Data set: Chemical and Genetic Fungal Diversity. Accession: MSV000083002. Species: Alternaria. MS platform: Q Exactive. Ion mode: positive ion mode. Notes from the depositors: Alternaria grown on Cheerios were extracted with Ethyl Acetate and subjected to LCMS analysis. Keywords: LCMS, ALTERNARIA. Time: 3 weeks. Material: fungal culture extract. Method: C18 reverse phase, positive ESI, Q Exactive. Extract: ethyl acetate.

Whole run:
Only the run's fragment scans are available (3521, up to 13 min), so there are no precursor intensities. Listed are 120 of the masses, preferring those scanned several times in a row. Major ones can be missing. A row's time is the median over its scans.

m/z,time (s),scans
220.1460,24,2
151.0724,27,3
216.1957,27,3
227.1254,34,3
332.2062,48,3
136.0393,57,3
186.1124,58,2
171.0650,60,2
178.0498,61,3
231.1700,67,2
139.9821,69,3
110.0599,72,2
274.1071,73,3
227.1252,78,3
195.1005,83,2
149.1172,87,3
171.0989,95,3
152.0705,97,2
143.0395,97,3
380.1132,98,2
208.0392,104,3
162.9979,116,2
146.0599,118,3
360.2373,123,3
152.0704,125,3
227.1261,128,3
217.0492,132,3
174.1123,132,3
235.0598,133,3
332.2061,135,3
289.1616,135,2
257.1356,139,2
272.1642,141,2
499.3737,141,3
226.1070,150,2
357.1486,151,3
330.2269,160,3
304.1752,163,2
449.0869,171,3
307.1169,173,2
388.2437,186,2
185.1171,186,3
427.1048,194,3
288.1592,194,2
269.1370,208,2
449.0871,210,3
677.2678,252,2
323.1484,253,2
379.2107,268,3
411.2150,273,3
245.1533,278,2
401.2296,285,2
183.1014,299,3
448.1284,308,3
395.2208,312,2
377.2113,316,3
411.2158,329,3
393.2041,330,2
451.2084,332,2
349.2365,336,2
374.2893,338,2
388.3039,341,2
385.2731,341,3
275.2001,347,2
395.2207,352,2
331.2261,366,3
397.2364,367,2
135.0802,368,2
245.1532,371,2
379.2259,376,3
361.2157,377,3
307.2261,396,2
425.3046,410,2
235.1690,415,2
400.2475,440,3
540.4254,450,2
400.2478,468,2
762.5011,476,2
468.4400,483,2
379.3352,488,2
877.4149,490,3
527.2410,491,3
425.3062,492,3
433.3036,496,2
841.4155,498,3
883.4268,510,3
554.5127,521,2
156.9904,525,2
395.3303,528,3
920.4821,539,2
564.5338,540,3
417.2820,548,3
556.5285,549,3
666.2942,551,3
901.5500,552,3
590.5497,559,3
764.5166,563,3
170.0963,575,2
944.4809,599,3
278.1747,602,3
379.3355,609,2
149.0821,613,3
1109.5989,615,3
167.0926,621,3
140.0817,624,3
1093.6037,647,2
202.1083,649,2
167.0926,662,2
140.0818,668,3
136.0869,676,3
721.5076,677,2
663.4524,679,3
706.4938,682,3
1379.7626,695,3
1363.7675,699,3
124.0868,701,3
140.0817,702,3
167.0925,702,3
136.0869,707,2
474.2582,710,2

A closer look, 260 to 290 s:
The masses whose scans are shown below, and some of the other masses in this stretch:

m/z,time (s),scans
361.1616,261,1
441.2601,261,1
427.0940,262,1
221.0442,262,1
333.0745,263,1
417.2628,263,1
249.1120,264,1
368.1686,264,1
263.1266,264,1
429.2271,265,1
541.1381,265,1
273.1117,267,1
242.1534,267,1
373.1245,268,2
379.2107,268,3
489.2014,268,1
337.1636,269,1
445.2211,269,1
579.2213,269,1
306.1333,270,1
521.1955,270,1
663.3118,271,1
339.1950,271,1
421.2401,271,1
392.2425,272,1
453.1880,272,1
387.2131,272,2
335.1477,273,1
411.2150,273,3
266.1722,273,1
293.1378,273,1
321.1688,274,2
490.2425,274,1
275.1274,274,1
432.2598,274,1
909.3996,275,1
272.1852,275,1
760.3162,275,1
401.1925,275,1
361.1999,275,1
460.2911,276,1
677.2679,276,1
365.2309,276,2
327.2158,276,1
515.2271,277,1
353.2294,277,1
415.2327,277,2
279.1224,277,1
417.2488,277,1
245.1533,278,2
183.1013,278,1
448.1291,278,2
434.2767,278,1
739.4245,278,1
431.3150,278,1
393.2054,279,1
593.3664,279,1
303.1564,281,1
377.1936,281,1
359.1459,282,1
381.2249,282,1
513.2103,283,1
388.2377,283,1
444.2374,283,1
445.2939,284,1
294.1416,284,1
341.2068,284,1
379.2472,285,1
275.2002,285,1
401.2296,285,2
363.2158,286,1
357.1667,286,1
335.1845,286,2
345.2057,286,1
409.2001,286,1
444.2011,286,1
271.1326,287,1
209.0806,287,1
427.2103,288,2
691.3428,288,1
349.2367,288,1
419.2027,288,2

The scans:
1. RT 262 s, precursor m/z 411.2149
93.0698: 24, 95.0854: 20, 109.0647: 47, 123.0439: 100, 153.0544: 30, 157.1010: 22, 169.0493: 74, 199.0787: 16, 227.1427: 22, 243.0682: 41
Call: Best ion formula, uncertain: C25H31O5+. Another ion of the same compound would help confirm this.
Annotated peaks:
  227.1427 = C16H19O+
  169.0493 = C8H9O4+
  157.1010 = C12H13+
  153.0544 = C8H9O3+
  123.0439 = C7H7O2+
  109.0647 = C7H9O+
  95.0854 = C7H11+
  93.0698 = C7H9+

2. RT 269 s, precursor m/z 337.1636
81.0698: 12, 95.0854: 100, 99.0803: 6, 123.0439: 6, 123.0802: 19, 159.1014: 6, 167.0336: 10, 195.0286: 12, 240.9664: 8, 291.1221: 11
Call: Likely formula C18H24O6 ([M+H]+, ion C18H25O6+).
Possible structures for C18H24O6 [M+H]+ (probability):
  CCOC1CCCC(C)OC(=O)Cc2cc(O)cc(O)c2C(=O)C1 (in silico) (0.12)
  other (0.88)
Annotated peaks:
  291.1221 = C16H19O5+ (loss of C2H6O)
  195.0286 = C9H7O5+
  167.0336 = C8H7O4+
  159.1014 = C8H15O3+
  123.0802 = C8H11O+
  123.0439 = C7H7O2+
  99.0803 = C6H11O+
  95.0854 = C7H11+
  81.0698 = C6H9+

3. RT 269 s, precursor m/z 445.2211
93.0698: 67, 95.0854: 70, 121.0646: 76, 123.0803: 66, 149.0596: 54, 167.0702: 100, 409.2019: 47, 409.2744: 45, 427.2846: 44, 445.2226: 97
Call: Composition C25H33O7+; not identified further.
Annotated peaks:
  445.2226 = precursor
  167.0702 = C9H11O3+
  149.0596 = C9H9O2+
  123.0803 = C8H11O+
  121.0646 = C8H9O+
  95.0854 = C7H11+
  93.0698 = C7H9+

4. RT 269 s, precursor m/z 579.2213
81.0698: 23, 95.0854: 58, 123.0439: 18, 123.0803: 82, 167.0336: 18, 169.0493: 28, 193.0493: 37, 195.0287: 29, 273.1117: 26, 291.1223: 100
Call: Fragments with one fitting formula: 169.0493 C8H9O4+, 123.0803 C8H11O+, 123.0439 C7H7O2+, 95.0854 C7H11+, 81.0698 C6H9+.

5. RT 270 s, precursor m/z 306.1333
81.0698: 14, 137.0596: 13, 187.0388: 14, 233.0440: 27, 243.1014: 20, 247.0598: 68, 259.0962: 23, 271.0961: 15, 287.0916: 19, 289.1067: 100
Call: Likely formula C16H16O5 ([M+NH4]+, ion C16H20NO5+).
Annotated peaks:
  289.1067 = C16H17O5+ (loss of NH3)
  271.0961 = C16H15O4+ (loss of H2O + NH3)
  259.0962 = C15H15O4+ (loss of CH5NO)
  247.0598 = C13H11O5+ (loss of C3H9N)
  243.1014 = C15H15O3+ (loss of CH5NO2)
  233.0440 = C12H9O5+ (loss of C4H11N)
  187.0388 = C11H7O3+
  137.0596 = C8H9O2+
  81.0698 = C6H9+

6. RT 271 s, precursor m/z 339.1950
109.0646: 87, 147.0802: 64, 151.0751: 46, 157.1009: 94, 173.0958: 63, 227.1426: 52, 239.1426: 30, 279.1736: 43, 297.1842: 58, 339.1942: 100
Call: Composition C22H27O3+; not identified further.
Annotated peaks:
  339.1942 = precursor
  297.1842 = C20H25O2+ (loss of C2H2O)
  279.1736 = C20H23O+ (loss of C2H4O2)
  239.1426 = C17H19O+
  227.1426 = C16H19O+
  173.0958 = C12H13O+
  157.1009 = C12H13+
  151.0751 = C9H11O2+
  147.0802 = C10H11O+
  109.0646 = C7H9O+

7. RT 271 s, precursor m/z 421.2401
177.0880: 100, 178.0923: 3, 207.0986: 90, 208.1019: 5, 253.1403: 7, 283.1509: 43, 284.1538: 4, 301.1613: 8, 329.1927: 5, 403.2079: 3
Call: [M+H]+ of C16H32N6O7, probably COCOCN(COC)c1nc(N(COC)COC)nc(N(COC)COC)n1.
Possible structures for C16H32N6O7 [M+H]+ (probability):
  COCOCN(COC)c1nc(N(COC)COC)nc(N(COC)COC)n1 (0.76)
  other (0.24)
Annotated peaks:
  329.1927 = C13H25N6O4+ (loss of C3H8O3)
  301.1613 = C11H21N6O4+
  207.0986 = C8H11N6O+
  177.0880 = C7H9N6+

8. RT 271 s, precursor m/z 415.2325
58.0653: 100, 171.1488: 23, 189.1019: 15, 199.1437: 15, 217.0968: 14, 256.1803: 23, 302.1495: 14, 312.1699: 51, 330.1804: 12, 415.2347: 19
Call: Level 2: Tentoxin | C22H30N4O4 | [M+H]+ | C1(=O)C(CC(C)C)NC(=O)C(C)N(C)C(=O)CNC(=O)C(=Cc2ccccc2)N1C No standard was run, so an isomer is possible.
Annotated peaks:
  415.2347 = precursor
  330.1804 = C18H24N3O3+ (loss of C4H7NO)
  312.1699 = C18H22N3O2+
  302.1495 = C16H20N3O3+
  256.1803 = C16H22N3+
  217.0968 = C12H13N2O2+
  199.1437 = C10H19N2O2+
  189.1019 = C11H13N2O+
  171.1488 = C9H19N2O+
  58.0653 = C3H8N+

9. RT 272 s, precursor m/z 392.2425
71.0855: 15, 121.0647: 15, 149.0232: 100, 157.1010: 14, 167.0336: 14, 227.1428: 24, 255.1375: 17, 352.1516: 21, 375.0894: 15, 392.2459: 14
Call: Best ion formula, uncertain: C22H34NO5+.
Annotated peaks:
  392.2459 = precursor
  227.1428 = C16H19O+
  167.0336 = C8H7O4+
  157.1010 = C12H13+
  149.0232 = C8H5O3+
  121.0647 = C8H9O+
  71.0855 = C5H11+

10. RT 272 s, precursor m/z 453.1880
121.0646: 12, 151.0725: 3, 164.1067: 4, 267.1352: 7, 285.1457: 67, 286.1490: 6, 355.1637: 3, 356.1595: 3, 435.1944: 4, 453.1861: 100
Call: Appears at about the same time as scan 8, and together they fit one molecule, C22H30N4O4, as [M+H]+ there and [M+K]+ here. From this scan alone: Best ion formula, uncertain: C24H30NaO7+.
Annotated peaks:
  453.1861 = precursor
  285.1457 = C16H22NaO3+
  267.1352 = C16H20NaO2+
  151.0725 = C7H12NaO2+
  121.0646 = C8H9O+

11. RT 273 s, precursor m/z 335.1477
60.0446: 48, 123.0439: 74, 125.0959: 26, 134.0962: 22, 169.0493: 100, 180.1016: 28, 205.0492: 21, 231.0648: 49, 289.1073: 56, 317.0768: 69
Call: Best ion formula, uncertain: C18H23O6+.
Annotated peaks:
  289.1073 = C16H17O5+ (loss of C2H6O)
  231.0648 = C13H11O4+
  205.0492 = C11H9O4+
  169.0493 = C8H9O4+
  125.0959 = C8H13O+
  123.0439 = C7H7O2+

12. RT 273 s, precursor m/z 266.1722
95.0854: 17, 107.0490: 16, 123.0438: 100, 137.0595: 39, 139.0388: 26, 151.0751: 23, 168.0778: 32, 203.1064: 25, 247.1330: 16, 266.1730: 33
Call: Composition C13H25NNaO3+; not identified further. Another ion of the same compound would help confirm this.
Annotated peaks:
  266.1730 = precursor
  137.0595 = C8H9O2+
  123.0438 = C7H7O2+
  107.0490 = C7H7O+
  95.0854 = C7H11+

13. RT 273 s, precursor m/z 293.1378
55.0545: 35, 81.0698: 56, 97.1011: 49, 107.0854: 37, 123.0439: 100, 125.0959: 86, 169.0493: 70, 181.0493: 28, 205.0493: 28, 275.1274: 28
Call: Likely curvularin, CC1CCCCCC(=O)c2c(O)cc(O)cc2CC(=O)O1 or a close isomer (C16H20O5, [M+H]+).
Possible structures for C16H20O5 [M+H]+ (probability):
  curvularin, CC1CCCCCC(=O)c2c(O)cc(O)cc2CC(=O)O1 (0.46)
  CC1CCCCCC(=O)c2c(CC(=O)O)cc(O)cc2O1 (0.03)
  other (0.51)
Annotated peaks:
  275.1274 = C16H19O4+ (loss of H2O)
  205.0493 = C11H9O4+ (loss of C5H12O)
  181.0493 = C9H9O4+
  169.0493 = C8H9O4+
  125.0959 = C8H13O+
  123.0439 = C7H7O2+
  107.0854 = C8H11+
  97.1011 = C7H13+
  81.0698 = C6H9+
  55.0545 = C4H7+

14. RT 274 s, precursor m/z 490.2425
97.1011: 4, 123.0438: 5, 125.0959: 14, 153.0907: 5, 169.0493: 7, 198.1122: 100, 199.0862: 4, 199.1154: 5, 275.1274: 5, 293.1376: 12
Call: Likely formula C26H35NO8 ([M+H]+, ion C26H36NO8+).
Annotated peaks:
  293.1376 = C16H21O5+
  275.1274 = C16H19O4+
  198.1122 = C10H16NO3+
  169.0493 = C8H9O4+
  153.0907 = C9H13O2+
  125.0959 = C8H13O+
  123.0438 = C7H7O2+
  97.1011 = C7H13+

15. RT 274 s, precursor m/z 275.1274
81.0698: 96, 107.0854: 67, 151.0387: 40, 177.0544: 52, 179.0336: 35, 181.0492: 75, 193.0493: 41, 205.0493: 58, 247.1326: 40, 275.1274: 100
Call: Appears at about the same time as scan 13, and the two masses fit one molecule, C16H20O5, as [M+H]+ there and [M+H-H2O]+ here. That would make the ion C16H19O4+.
Annotated peaks:
  275.1274 = precursor
  247.1326 = C15H19O3+ (loss of CO)
  205.0493 = C11H9O4+ (loss of C5H10)
  193.0493 = C10H9O4+ (loss of C6H10)
  181.0492 = C9H9O4+ (loss of C7H10)
  179.0336 = C9H7O4+ (loss of C7H12)
  177.0544 = C10H9O3+ (loss of C6H10O)
  151.0387 = C8H7O3+
  107.0854 = C8H11+
  81.0698 = C6H9+

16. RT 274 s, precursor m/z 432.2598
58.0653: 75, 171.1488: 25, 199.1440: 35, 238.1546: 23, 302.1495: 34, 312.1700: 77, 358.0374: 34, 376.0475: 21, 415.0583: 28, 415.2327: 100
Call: Comes out with scan 8, and together they fit one molecule, C22H30N4O4, as [M+H]+ there and [M+NH4]+ here. [M+NH4]+ of C22H30N4O4; a weak lead is Tentoxin, CC(C)CC1NC(=O)C(C)N(C)C(=O)CNC(=O)C(=Cc2ccccc2)N(C)C1=O or something close to it. Class: Carboxylic acids and derivatives.
Annotated peaks:
  415.2327 = C22H31N4O4+ (loss of NH3)
  312.1700 = C18H22N3O2+
  302.1495 = C16H20N3O3+
  238.1546 = C12H20N3O2+
  199.1440 = C10H19N2O2+
  171.1488 = C9H19N2O+
  58.0653 = C3H8N+

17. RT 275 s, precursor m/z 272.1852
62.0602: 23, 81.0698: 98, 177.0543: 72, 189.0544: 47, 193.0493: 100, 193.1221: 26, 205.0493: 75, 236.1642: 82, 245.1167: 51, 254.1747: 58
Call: Best ion formula, uncertain: C14H26NO4+. Some main peaks are unassigned, so the spectrum may be mixed.

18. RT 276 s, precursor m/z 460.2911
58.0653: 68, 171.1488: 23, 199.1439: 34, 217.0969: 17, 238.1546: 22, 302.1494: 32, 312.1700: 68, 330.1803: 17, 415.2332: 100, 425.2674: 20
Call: Ranked ion formulas (unconfirmed): C24H38N5O4+ 0.22. Mass differences fit C2H7N to 415.2332. Fragments with one fitting formula: 171.1488 C9H19N2O+, 58.0653 C3H8N+.

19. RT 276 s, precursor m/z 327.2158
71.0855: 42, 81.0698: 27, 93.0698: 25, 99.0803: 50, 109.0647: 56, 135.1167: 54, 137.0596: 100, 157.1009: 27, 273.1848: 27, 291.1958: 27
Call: Likely formula C18H30O5 ([M+H]+, ion C18H31O5+).
Annotated peaks:
  291.1958 = C18H27O3+ (loss of 2 H2O)
  273.1848 = C18H25O2+ (loss of 3 H2O)
  157.1009 = C12H13+
  137.0596 = C8H9O2+
  135.1167 = C10H15+
  109.0647 = C7H9O+
  99.0803 = C6H11O+
  93.0698 = C7H9+
  81.0698 = C6H9+
  71.0855 = C5H11+

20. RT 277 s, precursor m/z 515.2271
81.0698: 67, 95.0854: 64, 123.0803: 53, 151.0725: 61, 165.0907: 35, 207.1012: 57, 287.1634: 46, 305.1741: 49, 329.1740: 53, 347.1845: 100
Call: Best ion formula, uncertain: C28H35O9+.
Annotated peaks:
  347.1845 = C20H27O5+
  329.1740 = C20H25O4+
  305.1741 = C18H25O4+
  287.1634 = C18H23O3+
  207.1012 = C12H15O3+
  165.0907 = C10H13O2+
  123.0803 = C8H11O+
  95.0854 = C7H11+
  81.0698 = C6H9+

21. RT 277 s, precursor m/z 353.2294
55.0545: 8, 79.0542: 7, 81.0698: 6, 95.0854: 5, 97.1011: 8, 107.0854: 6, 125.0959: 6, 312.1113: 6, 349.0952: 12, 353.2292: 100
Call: Best ion formula, uncertain: C18H34NaO5+. This scan alone may not settle the call.
Annotated peaks:
  353.2292 = precursor
  125.0959 = C8H13O+
  107.0854 = C8H11+
  97.1011 = C7H13+
  95.0854 = C7H11+
  81.0698 = C6H9+
  79.0542 = C6H7+
  55.0545 = C4H7+

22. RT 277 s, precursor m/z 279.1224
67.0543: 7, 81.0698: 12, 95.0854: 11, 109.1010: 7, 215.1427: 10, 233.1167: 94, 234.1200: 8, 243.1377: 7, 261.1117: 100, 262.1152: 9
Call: Likely formula C15H18O5 ([M+H]+, ion C15H19O5+).
Annotated peaks:
  261.1117 = C15H17O4+ (loss of H2O)
  233.1167 = C14H17O3+ (loss of CH2O2)
  109.1010 = C8H13+
  95.0854 = C7H11+
  81.0698 = C6H9+
  67.0543 = C5H7+

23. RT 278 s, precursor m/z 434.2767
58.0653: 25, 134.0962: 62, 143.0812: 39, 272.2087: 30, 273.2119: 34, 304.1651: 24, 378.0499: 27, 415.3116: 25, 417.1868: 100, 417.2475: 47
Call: Likely formula C22H32N4O4 ([M+NH4]+, ion C22H36N5O4+).

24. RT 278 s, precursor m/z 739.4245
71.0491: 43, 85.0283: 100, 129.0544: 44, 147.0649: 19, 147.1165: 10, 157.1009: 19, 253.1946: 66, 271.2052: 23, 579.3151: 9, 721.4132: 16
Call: [M+H]+ of C39H62O13; a weak lead is CC1OC(OC2C(OC3CCC4(C)C(=CCC5C4CCC4(C)C5CC5OC6(CCC(CO)CO6)C(C)C54)C3)OC(CO)C(O)C2O)C(O)C(O)C1O or something close to it. Class: Steroids and steroid derivatives.
Annotated peaks:
  721.4132 = C39H61O12+ (loss of H2O)
  579.3151 = C31H47O10+
  271.2052 = C19H27O+
  253.1946 = C19H25+
  157.1009 = C12H13+
  147.1165 = C11H15+
  147.0649 = C6H11O4+
  129.0544 = C6H9O3+
  85.0283 = C4H5O2+
  71.0491 = C4H7O+

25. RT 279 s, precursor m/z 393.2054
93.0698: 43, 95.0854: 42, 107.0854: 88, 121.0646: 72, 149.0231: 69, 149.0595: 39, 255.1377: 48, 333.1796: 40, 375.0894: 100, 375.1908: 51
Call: Best ion formula, uncertain: C25H29O4+.
Annotated peaks:
  255.1377 = C17H19O2+
  149.0595 = C9H9O2+
  149.0231 = C8H5O3+
  121.0646 = C8H9O+
  107.0854 = C8H11+
  95.0854 = C7H11+
  93.0698 = C7H9+

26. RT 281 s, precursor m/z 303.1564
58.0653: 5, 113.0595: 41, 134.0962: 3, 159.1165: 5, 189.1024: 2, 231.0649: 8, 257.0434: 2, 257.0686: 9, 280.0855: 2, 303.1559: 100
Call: Likely formula C16H24O4 ([M+Na]+, ion C16H24NaO4+). This scan alone may not settle the call.
Annotated peaks:
  303.1559 = precursor
  159.1165 = C12H15+
  113.0595 = C6H9O2+

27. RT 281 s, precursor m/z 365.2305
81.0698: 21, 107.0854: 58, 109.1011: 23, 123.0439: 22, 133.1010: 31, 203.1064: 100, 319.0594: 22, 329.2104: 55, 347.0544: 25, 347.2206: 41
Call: Likely formula C21H32O5 ([M+H]+, ion C21H33O5+).
Annotated peaks:
  347.2206 = C21H31O4+ (loss of H2O)
  329.2104 = C21H29O3+ (loss of 2 H2O)
  203.1064 = C13H15O2+
  133.1010 = C10H13+
  123.0439 = C7H7O2+
  109.1011 = C8H13+
  107.0854 = C8H11+
  81.0698 = C6H9+

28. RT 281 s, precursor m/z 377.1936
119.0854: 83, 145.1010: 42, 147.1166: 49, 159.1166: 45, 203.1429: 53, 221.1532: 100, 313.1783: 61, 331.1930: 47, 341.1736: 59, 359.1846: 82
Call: Likely formula C21H28O6 ([M+H]+, ion C21H29O6+).
Annotated peaks:
  359.1846 = C21H27O5+ (loss of H2O)
  341.1736 = C21H25O4+ (loss of 2 H2O)
  221.1532 = C14H21O2+
  203.1429 = C14H19O+
  159.1166 = C12H15+
  147.1166 = C11H15+
  145.1010 = C11H13+
  119.0854 = C9H11+

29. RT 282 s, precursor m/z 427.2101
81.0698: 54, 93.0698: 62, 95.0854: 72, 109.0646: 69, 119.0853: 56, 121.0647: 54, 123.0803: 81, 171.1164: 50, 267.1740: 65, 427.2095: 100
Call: Composition C25H31O6+; not identified further.
Annotated peaks:
  427.2095 = precursor
  267.1740 = C19H23O+
  171.1164 = C13H15+
  123.0803 = C8H11O+
  121.0647 = C8H9O+
  119.0853 = C9H11+
  109.0646 = C7H9O+
  95.0854 = C7H11+
  93.0698 = C7H9+
  81.0698 = C6H9+

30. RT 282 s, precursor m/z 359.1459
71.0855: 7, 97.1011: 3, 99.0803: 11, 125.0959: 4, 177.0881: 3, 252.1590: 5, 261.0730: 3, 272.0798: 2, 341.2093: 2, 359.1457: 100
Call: Likely formula C18H24O6 ([M+Na]+, ion C18H24NaO6+). This scan alone may not settle the call.
Annotated peaks:
  359.1457 = precursor
  261.0730 = C12H14NaO5+ (loss of C6H10O)
  177.0881 = C9H14NaO2+
  125.0959 = C8H13O+
  99.0803 = C6H11O+
  97.1011 = C7H13+
  71.0855 = C5H11+

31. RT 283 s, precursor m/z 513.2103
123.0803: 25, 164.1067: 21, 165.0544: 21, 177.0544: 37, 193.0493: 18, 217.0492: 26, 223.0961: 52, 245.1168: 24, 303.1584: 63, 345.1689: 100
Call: Best ion formula, uncertain: C28H33O9+. This scan alone may not settle the call.
Possible structures for C28H32O9 [M+H]+ (probability):
  Bisvertinolone, CC=CC=CC(=O)C1=C(O)C2(C)C3C(C(=O)C=CC=CC)=C(O)C(C)=C(O)C3(C)OC2(O)C(C)(O)C1=O (0.19)
  other (0.81)
Annotated peaks:
  345.1689 = C20H25O5+
  303.1584 = C18H23O4+
  245.1168 = C15H17O3+
  223.0961 = C12H15O4+
  217.0492 = C12H9O4+
  193.0493 = C10H9O4+
  177.0544 = C10H9O3+
  165.0544 = C9H9O3+
  123.0803 = C8H11O+

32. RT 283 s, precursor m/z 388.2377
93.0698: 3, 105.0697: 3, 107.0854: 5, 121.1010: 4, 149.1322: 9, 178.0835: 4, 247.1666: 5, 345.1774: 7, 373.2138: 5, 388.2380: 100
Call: Best ion formula, uncertain: C25H30N3O+.
Annotated peaks:
  388.2380 = precursor
  373.2138 = C24H27N3O+•
  149.1322 = C11H17+
  121.1010 = C9H13+
  107.0854 = C8H11+
  105.0697 = C8H9+
  93.0698 = C7H9+

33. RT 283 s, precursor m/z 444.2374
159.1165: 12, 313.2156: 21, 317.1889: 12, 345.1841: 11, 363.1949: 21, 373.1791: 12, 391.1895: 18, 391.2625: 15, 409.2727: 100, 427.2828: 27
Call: Likely formula C25H30O6 ([M+NH4]+, ion C25H34NO6+). Some main peaks are unassigned, so the spectrum may be mixed.

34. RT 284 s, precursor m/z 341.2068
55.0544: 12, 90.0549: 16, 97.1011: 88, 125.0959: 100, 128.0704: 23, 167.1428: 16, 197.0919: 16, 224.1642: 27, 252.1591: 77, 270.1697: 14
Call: Best ion formula, uncertain: C17H29N2O5+.
Annotated peaks:
  270.1697 = C14H24NO4+ (loss of C3H5NO)
  252.1591 = C14H22NO3+ (loss of C3H7NO2)
  224.1642 = C13H22NO2+
  197.0919 = C9H13N2O3+
  167.1428 = C11H19O+
  128.0704 = C6H10NO2+
  125.0959 = C8H13O+
  97.1011 = C7H13+
  90.0549 = C3H8NO2+
  55.0544 = C4H7+

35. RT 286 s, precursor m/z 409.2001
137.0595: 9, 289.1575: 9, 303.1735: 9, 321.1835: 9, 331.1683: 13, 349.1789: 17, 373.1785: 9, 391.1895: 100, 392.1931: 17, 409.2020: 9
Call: Composition C25H29O5+; not identified further.
Annotated peaks:
  409.2020 = precursor
  391.1895 = C25H27O4+ (loss of H2O)
  373.1785 = C25H25O3+ (loss of 2 H2O)
  349.1789 = C23H25O3+ (loss of C2H4O2)
  331.1683 = C23H23O2+ (loss of C2H6O3)
  321.1835 = C22H25O2+ (loss of C3H4O3)
  303.1735 = C22H23O+
  289.1575 = C21H21O+
  137.0595 = C8H9O2+

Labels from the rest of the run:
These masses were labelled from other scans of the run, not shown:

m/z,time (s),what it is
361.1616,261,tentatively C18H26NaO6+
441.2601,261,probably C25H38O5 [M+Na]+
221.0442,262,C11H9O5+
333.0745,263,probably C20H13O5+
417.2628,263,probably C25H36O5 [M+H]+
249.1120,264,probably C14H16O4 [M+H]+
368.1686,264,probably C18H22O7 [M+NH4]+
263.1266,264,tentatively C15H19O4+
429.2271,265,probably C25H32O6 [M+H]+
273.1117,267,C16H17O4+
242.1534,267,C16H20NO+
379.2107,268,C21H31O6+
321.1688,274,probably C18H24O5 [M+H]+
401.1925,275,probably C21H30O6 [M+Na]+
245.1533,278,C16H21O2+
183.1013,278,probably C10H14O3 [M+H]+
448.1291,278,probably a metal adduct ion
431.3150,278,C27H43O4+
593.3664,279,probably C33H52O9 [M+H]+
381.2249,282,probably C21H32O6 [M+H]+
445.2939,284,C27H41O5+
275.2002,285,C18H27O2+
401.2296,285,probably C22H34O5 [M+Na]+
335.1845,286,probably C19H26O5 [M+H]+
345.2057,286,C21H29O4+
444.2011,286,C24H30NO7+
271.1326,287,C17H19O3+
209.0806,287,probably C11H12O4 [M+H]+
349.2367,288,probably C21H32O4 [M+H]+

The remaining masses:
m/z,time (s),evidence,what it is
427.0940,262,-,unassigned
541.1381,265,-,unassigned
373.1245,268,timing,probably [M+Na]+ of the molecule that gives 368.1686 (C18H22O7)
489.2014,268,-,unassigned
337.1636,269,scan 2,probably C18H24O6 [M+H]+
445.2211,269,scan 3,C25H33O7+
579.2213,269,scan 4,unassigned
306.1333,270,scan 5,probably C16H16O5 [M+NH4]+
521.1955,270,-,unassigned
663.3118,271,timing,probably [2M+Na]+ of the molecule that gives 321.1688 (C18H24O5)
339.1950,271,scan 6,C22H27O3+
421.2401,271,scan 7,"likely COCOCN(COC)c1nc(N(COC)COC)nc(N(COC)COC)n1, C16H32N6O7 [M+H]+, usually a lab contaminant"
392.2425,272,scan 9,tentatively C22H34NO5+
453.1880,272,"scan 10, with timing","tentatively C24H30NaO7+, though it may just be [M+K]+ of the molecule that gives 415.2327 (putatively Tentoxin or an isomer)"
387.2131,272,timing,probably [M+Na]+ of the molecule that gives 365.2309 (C21H32O5)
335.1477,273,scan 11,tentatively C18H23O6+
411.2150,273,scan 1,tentatively C25H31O5+
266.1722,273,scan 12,probably C13H25NNaO3+
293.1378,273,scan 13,"likely curvularin or an isomer, C16H20O5 [M+H]+"
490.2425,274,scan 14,probably C26H35NO8 [M+H]+
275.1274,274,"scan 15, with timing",probably [M+H-H2O]+ of the molecule that gives 293.1378 (likely curvularin or an isomer)
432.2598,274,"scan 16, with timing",probably [M+NH4]+ of the molecule that gives 415.2327 (putatively Tentoxin or an isomer)
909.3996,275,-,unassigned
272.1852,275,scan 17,tentatively C14H26NO4+ (the spectrum may be mixed)
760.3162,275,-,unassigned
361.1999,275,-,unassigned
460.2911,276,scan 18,unassigned
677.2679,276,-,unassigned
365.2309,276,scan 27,probably C21H32O5 [M+H]+
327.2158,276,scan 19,probably C18H30O5 [M+H]+
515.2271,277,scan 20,tentatively C28H35O9+
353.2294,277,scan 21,tentatively C18H34NaO5+
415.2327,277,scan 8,"putatively Tentoxin or an isomer, C22H30N4O4 [M+H]+"
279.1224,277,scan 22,probably C15H18O5 [M+H]+
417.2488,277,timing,probably [M+H]+ of the molecule that gives 434.2767 (C22H32N4O4)
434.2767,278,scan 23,probably C22H32N4O4 [M+NH4]+
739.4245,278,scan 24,"tentatively CC1OC(OC2C(OC3CCC4(C)C(=CCC5C4CCC4(C)C5CC5OC6(CCC(CO)CO6)C(C)C54)C3)OC(CO)C(O)C2O)C(O)C(O)C1O or an isomer, C39H62O13 [M+H]+"
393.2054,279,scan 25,tentatively C25H29O4+
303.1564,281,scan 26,probably C16H24O4 [M+Na]+
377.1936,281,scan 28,probably C21H28O6 [M+H]+
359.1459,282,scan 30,probably C18H24O6 [M+Na]+
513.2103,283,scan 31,tentatively C28H33O9+
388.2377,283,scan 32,tentatively C25H30N3O+
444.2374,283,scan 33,probably C25H30O6 [M+NH4]+ (the spectrum may be mixed)
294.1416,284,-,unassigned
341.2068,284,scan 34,tentatively C17H29N2O5+
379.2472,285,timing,probably [M+H]+ of the molecule that gives 401.2296 (C22H34O5)
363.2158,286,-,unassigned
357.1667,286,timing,probably [M+Na]+ of the molecule that gives 335.1845 (C19H26O5)
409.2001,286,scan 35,C25H29O5+
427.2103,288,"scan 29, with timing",probably [M+H]+ of the molecule that gives 444.2374 (C25H30O6)
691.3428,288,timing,probably [2M+Na]+ of the molecule that gives 335.1845 (C19H26O5)
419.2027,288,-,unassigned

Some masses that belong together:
- At 264 s, 2 masses probably come from one molecule, C18H22O7: 368.1686 [M+NH4]+ and 373.1245 [M+Na]+.
- At 273 s, 2 masses probably come from one molecule, likely curvularin or an isomer (C16H20O5): 293.1378 [M+H]+ and 275.1274 [M+H-H2O]+.
- At 274 s, 2 masses probably come from one molecule, C18H24O5: 321.1688 [M+H]+ and 663.3118 [2M+Na]+.
- At 276 s, 2 masses probably come from one molecule, C21H32O5: 365.2309 [M+H]+ and 387.2131 [M+Na]+.
- At 277 s, 2 masses probably come from one molecule, putatively Tentoxin or an isomer (C22H30N4O4): 415.2327 [M+H]+ and 432.2598 [M+NH4]+.
- At 278 s, 2 masses probably come from one molecule, C22H32N4O4: 434.2767 [M+NH4]+ and 417.2488 [M+H]+.
- At 283 s, 2 masses probably come from one molecule, C25H30O6: 444.2374 [M+NH4]+ and 427.2103 [M+H]+.
- At 285 s, 2 masses probably come from one molecule, C22H34O5: 401.2296 [M+Na]+ and 379.2472 [M+H]+.
- At 286 s, 3 masses probably come from one molecule, C19H26O5: 335.1845 [M+H]+, 357.1667 [M+Na]+ and 691.3428 [2M+Na]+.